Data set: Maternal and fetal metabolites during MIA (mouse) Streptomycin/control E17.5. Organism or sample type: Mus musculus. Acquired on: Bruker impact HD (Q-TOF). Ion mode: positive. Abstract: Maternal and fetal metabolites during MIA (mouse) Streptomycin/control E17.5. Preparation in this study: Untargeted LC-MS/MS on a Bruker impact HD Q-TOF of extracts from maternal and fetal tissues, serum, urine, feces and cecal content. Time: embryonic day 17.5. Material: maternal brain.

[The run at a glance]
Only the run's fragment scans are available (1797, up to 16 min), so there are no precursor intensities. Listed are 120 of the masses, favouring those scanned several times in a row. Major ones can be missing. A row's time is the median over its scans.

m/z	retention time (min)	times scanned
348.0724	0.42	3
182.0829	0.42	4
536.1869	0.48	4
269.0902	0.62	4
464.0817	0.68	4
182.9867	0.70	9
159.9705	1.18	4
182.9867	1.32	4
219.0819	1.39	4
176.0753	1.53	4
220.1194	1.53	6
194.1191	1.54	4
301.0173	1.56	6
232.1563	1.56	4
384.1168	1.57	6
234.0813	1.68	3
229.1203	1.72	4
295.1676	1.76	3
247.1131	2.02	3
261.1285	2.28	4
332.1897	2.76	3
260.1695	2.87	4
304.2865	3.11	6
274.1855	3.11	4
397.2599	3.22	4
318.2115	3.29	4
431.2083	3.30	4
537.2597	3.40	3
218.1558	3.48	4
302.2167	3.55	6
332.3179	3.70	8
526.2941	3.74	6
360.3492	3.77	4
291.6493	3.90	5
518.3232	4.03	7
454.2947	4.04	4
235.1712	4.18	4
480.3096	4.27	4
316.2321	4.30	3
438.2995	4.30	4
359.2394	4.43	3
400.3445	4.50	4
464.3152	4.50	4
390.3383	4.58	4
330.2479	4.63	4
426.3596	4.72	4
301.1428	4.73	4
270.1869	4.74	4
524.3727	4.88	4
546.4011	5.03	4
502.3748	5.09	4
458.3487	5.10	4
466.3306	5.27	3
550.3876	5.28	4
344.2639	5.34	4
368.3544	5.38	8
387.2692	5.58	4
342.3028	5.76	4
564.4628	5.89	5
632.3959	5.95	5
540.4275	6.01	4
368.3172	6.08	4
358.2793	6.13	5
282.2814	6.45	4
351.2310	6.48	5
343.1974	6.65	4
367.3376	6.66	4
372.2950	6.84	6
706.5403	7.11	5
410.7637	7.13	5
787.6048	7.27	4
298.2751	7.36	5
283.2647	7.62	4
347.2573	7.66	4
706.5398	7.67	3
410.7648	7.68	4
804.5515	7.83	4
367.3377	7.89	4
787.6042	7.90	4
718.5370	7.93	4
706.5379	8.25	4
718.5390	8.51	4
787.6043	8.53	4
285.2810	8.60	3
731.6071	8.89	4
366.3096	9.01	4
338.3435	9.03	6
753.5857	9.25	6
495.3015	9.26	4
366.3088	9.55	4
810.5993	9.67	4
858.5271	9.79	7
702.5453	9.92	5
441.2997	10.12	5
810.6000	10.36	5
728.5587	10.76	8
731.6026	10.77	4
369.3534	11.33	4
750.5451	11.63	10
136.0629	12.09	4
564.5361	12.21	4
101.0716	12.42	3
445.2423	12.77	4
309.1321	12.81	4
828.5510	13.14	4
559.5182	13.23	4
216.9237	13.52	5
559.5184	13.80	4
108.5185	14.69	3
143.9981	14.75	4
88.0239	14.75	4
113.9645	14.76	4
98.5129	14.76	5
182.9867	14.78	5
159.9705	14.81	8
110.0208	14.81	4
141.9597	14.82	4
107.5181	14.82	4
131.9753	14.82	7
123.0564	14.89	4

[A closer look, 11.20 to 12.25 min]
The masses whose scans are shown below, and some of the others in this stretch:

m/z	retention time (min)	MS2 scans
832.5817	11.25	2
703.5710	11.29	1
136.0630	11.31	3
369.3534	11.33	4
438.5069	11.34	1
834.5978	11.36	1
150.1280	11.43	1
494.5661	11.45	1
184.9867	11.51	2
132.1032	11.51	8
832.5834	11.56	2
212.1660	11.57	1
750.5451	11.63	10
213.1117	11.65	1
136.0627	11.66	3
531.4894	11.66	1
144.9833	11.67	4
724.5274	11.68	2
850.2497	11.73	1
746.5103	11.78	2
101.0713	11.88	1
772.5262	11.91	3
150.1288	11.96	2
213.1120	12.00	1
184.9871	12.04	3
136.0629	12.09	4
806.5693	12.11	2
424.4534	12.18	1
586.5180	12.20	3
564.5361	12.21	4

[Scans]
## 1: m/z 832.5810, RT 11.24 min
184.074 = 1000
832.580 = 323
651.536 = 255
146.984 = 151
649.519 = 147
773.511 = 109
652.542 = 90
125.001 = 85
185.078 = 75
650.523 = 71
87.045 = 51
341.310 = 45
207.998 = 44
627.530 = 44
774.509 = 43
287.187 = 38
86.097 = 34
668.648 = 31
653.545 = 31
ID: Tentative composition C46H84NNaO8P+. Estimated probability 0.61. Class: Glycerophospholipids.
Assigned peaks:
  87.045 = C4H7O2+
  146.984 = C2H5NaO4P+
  773.511 = C43H75NaO8P+ loss of C3H9N
  774.509 = C42H74NNaO8P+ loss of C4H10
  832.580 = precursor

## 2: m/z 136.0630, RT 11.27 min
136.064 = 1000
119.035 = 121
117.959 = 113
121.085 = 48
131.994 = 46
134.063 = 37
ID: Tentative composition C5H6N5+.

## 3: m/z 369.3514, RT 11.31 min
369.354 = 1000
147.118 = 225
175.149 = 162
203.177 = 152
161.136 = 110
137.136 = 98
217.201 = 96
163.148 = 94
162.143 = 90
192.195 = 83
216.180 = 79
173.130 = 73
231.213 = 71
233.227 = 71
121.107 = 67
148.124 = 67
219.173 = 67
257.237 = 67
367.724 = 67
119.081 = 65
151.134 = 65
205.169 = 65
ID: Tentative composition C27H45+.

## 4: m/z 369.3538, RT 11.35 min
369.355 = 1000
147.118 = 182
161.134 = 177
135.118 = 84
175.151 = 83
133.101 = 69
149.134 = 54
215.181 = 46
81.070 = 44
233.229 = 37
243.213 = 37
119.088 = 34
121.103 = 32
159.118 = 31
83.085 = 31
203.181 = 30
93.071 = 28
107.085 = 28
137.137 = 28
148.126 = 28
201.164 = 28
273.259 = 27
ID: Ion formula C27H45+; adduct and structure open. Estimated probability 1.00. Class: Steroids and steroid derivatives.
Assigned peaks:
  81.070 = C6H9+
  83.085 = C6H11+
  93.071 = C7H9+
  107.085 = C8H11+
  133.101 = C10H13+
  135.118 = C10H15+
  147.118 = C11H15+
  148.126 = C11H16+•
  149.134 = C11H17+
  159.118 = C12H15+
  161.134 = C12H17+
  201.164 = C15H21+
  203.181 = C15H23+
  215.181 = C16H23+
  233.229 = C17H29+
  243.213 = C18H27+
  273.259 = C20H33+ loss of C7H12
  369.355 = precursor

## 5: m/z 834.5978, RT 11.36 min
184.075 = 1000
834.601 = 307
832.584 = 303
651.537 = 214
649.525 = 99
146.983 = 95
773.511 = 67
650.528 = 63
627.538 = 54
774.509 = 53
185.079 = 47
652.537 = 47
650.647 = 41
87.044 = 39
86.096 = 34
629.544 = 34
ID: Tentative composition C48H85NO8P+. Estimated probability 0.64.
Assigned peaks:
  184.075 = C5H15NO4P+
  627.538 = C41H71O4+
  834.601 = precursor

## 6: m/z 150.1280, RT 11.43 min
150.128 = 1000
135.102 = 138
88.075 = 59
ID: Tentative composition C10H16N+. This scan alone may not settle the call.

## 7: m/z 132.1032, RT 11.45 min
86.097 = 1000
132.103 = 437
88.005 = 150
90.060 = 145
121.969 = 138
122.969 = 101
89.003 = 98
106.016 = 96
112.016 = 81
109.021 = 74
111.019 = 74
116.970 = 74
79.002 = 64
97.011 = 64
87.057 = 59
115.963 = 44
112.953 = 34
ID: Likely formula C6H13NO2 ([M+H]+, ion C6H14NO2+). Estimated probability 0.91. Class: Carboxylic acids and derivatives. This scan alone may not settle the call.
Assigned peaks:
  86.097 = C5H12N+ loss of CH2O2
  132.103 = precursor
Candidates for C6H13NO2 [M+H]+, with the chance of each:
  Leucine, CC(C)CC(N)C(=O)O (0.16)
  Isoleucine, CCC(C)C(N)C(=O)O (0.07)
  something else (0.77)

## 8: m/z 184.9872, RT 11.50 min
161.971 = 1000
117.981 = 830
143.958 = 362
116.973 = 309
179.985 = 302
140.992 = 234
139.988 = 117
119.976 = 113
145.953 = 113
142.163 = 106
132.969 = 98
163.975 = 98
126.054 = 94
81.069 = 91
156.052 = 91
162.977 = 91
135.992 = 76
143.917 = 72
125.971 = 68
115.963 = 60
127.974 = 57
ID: Likely inorganic or metal-containing ion. Estimated probability 0.80.

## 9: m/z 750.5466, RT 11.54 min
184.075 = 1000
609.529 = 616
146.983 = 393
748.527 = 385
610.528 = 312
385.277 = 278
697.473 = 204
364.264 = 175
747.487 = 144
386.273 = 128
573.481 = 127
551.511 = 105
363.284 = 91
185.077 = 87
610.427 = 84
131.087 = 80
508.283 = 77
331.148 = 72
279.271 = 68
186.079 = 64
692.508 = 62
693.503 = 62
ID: Ion formula C43H77NO7P+; adduct and structure open. Estimated probability 0.93. Class: Glycerophospholipids.
Assigned peaks:
  131.087 = C10H11+
  184.075 = C5H15NO4P+
  279.271 = C19H35O+
  385.277 = C25H37O3+
  386.273 = C24H36NO3+
  508.283 = C27H43NO6P+
  551.511 = C38H65NO+•
  609.529 = C41H69O3+
  610.427 = C34H61NO6P+
  692.508 = C40H71NO6P+ loss of C3H6O

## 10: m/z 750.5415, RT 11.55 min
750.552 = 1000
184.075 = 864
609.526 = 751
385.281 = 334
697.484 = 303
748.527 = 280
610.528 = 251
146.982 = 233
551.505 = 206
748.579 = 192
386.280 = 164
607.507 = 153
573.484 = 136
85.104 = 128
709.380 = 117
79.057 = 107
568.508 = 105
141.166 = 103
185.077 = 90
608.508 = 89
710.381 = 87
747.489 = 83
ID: Tentative composition C43H77NO7P+. This scan alone may not settle the call.

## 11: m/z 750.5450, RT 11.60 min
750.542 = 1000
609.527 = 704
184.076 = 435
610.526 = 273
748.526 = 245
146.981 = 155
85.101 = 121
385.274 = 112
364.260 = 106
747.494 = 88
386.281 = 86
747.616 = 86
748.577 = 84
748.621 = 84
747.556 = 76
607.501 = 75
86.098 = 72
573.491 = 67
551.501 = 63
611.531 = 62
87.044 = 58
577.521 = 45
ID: Ion formula C43H77NO7P+; adduct and structure open. Estimated probability 0.93. Class: Glycerophospholipids.
Assigned peaks:
  85.101 = C6H13+
  87.044 = C4H7O2+
  184.076 = C12H10NO+
  364.260 = C22H36O4+•
  573.491 = C37H65O4+
  577.521 = C37H69O4+
  609.527 = C41H69O3+
  750.542 = precursor

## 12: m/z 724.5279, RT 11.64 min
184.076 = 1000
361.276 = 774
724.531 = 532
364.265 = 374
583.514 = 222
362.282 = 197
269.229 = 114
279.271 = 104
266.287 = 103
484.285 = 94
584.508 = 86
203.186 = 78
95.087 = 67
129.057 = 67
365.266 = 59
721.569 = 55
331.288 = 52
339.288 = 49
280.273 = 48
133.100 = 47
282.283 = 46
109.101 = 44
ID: Ion formula C41H75NO7P+; adduct and structure open. Estimated probability 0.99. Class: Glycerophospholipids.
Assigned peaks:
  95.087 = C7H11+
  109.101 = C8H13+
  184.076 = C12H10NO+
  266.287 = C18H36N+
  269.229 = C20H29+
  279.271 = C19H35O+
  361.276 = C23H37O3+
  484.285 = C25H43NO6P+
  583.514 = C39H67O3+
  584.508 = C38H66NO3+
  724.531 = precursor

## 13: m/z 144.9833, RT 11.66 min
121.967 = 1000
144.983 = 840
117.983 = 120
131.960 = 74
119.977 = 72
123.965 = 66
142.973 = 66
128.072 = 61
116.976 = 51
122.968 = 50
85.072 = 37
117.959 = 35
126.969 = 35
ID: Likely inorganic or metal-containing ion. Estimated probability 0.80.

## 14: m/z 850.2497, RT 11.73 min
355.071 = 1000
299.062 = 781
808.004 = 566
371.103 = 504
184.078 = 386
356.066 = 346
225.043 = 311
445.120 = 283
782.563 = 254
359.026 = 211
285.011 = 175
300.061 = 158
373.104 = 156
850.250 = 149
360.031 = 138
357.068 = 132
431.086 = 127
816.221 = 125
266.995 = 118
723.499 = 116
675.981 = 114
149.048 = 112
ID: Likely siloxane background ion. Estimated probability 0.95.

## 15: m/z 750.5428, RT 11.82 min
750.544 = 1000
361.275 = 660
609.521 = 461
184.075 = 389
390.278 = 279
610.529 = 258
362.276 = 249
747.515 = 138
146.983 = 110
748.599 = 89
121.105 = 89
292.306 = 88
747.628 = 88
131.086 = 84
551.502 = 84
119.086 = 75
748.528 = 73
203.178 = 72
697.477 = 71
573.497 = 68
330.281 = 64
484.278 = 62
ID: Ion formula C43H77NO7P+; adduct and structure open. Estimated probability 1.00. Class: Glycerophospholipids.
Assigned peaks:
  119.086 = C9H11+
  131.086 = C10H11+
  184.075 = C5H15NO4P+
  330.281 = C22H36NO+
  361.275 = C23H37O3+
  390.278 = C20H41NO4P+
  750.544 = precursor

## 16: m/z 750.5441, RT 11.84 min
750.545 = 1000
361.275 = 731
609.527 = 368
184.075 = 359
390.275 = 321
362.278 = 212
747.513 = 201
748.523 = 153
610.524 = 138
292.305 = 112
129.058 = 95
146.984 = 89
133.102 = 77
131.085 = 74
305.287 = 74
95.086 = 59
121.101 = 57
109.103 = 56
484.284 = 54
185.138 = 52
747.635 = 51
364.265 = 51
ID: Ion formula C43H77NO7P+; adduct and structure open. Estimated probability 1.00. Class: Glycerophospholipids.
Assigned peaks:
  95.086 = C7H11+
  109.103 = C8H13+
  121.101 = C9H13+
  129.058 = C9H7N+•
  133.102 = C10H13+
  184.075 = C5H15NO4P+
  305.287 = C21H37O+
  361.275 = C23H37O3+
  484.284 = C25H43NO6P+
  609.527 = C41H69O3+
  750.545 = precursor

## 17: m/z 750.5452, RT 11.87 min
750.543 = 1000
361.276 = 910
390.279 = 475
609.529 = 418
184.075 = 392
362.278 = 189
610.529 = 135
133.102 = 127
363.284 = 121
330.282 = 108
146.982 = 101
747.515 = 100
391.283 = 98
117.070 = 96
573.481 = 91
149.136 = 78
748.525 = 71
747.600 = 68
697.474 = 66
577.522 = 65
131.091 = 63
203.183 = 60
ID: Ion formula C43H77NO7P+; adduct and structure open. Estimated probability 1.00. Class: Glycerophospholipids.
Assigned peaks:
  117.070 = C9H9+
  133.102 = C10H13+
  184.075 = C5H15NO4P+
  330.282 = C22H36NO+
  361.276 = C23H37O3+
  577.522 = C37H69O4+
  609.529 = C41H69O3+
  750.543 = precursor

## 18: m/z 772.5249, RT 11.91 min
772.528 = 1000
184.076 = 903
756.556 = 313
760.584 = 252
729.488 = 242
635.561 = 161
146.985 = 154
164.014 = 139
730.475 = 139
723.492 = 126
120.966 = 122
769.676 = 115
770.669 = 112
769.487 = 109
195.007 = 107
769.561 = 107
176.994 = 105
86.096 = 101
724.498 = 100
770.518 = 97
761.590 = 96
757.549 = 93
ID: Ion formula C43H76NNaO7P+; adduct and structure open. This ion alone may not settle the call.

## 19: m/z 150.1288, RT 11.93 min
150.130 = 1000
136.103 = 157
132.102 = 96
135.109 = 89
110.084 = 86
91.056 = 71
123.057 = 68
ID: Tentative composition C10H16N+. This scan alone may not settle the call.

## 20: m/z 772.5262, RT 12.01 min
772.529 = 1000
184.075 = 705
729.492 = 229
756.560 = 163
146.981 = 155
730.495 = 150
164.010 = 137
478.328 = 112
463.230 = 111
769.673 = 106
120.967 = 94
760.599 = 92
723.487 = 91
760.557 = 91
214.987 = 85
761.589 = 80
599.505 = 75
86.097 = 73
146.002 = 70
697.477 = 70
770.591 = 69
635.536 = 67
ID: Ion formula C43H76NNaO7P+; adduct and structure open. Estimated probability 0.97. Class: Glycerophospholipids. This ion alone may not settle the call.
Assigned peaks:
  86.097 = C5H12N+
  164.010 = C2H8NNaO4P+
  214.987 = C9H5NaO3P+
  478.328 = C22H50NNaO6P+
  729.492 = C41H71NaO7P+ loss of C2H5N
  730.495 = C41H72NaO7P+•
  772.529 = precursor

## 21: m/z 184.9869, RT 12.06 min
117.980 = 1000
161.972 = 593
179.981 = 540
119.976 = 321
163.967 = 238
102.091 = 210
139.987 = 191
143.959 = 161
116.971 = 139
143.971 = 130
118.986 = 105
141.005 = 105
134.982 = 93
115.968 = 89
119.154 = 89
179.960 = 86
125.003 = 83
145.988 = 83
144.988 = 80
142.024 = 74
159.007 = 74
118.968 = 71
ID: Likely inorganic or metal-containing ion. Estimated probability 0.80.

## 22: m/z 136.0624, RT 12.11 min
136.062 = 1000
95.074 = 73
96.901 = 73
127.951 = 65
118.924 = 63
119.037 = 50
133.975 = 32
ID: Tentative composition C5H6N5+.

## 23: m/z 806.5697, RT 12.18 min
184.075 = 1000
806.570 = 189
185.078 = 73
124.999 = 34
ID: phosphatidylcholine; PC 38:6; C46H80NO8P; [M+H]+.
Assigned peaks:
  184.075 = C5H15NO4P+
  806.570 = precursor

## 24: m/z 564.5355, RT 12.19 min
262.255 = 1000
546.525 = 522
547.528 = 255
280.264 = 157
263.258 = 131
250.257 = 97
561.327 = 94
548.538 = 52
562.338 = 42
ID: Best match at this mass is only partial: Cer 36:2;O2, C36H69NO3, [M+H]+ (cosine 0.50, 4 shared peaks). Candidate ion formulas, none certain: C36H70NO3+, score 0.96. The first would be C36H69NO3 as [M+H]+. Assuming C36H70NO3+: fragments: 546.525 C36H68NO2+, 280.264 C18H34NO+, 262.255 C18H32N+. Neutral losses: H2O to 546.525.

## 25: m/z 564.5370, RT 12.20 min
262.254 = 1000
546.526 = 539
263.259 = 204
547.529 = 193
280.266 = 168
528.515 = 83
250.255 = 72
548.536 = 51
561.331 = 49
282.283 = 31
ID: Likely formula C36H69NO3 ([M+H]+, ion C36H70NO3+). Estimated probability 1.00. Class: Sphingolipids.
Assigned peaks:
  250.255 = C17H32N+
  262.254 = C18H32N+
  280.266 = C18H34NO+
  528.515 = C36H66NO+ loss of 2 H2O
  546.526 = C36H68NO2+ loss of H2O

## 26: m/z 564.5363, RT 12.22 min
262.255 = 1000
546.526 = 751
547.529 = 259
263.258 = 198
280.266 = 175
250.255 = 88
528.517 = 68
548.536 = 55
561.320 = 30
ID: Likely formula C36H69NO3 ([M+H]+, ion C36H70NO3+). Estimated probability 1.00. Class: Sphingolipids.
Assigned peaks:
  250.255 = C17H32N+
  262.255 = C18H32N+
  280.266 = C18H34NO+
  528.517 = C36H66NO+ loss of 2 H2O
  546.526 = C36H68NO2+ loss of H2O

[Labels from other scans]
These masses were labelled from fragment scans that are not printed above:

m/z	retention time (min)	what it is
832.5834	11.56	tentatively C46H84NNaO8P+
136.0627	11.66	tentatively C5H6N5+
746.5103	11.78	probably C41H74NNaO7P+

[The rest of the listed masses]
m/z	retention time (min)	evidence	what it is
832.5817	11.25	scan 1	tentatively C46H84NNaO8P+
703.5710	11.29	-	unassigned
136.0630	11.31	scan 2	tentatively C5H6N5+
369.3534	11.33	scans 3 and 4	tentatively C27H45+
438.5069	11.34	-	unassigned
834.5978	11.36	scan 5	tentatively C48H85NO8P+
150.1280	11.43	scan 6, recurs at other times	tentatively C10H16N+ (perhaps background, or a peak's tail)
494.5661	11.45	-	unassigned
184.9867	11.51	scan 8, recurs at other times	probably an inorganic or metal-containing ion (perhaps background, or a peak's tail)
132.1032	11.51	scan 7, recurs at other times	probably C6H13NO2 [M+H]+ (perhaps background, or a peak's tail)
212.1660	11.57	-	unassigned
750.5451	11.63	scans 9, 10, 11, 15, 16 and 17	C43H77NO7P+
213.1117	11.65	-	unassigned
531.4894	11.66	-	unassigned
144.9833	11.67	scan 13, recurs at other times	probably an inorganic or metal-containing ion (perhaps background, or a peak's tail)
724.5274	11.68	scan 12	C41H75NO7P+
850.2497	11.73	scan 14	probably a siloxane background ion
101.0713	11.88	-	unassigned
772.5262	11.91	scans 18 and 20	probably C43H76NNaO7P+
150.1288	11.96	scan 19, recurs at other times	tentatively C10H16N+ (perhaps background, or a peak's tail)
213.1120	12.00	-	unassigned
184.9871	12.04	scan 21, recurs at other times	probably an inorganic or metal-containing ion (perhaps background, or a peak's tail)
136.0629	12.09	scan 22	tentatively C5H6N5+
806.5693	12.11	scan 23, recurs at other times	PC 38:6, C46H80NO8P [M+H]+ (perhaps background, or a peak's tail)
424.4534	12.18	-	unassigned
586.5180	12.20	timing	probably [M+Na]+ of the molecule that gives 564.5361 (C36H69NO3)
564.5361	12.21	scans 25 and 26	probably C36H69NO3 [M+H]+

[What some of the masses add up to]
- At 12.21 min, 2 masses probably come from one molecule, C36H69NO3: 564.5361 [M+H]+ and 586.5180 [M+Na]+.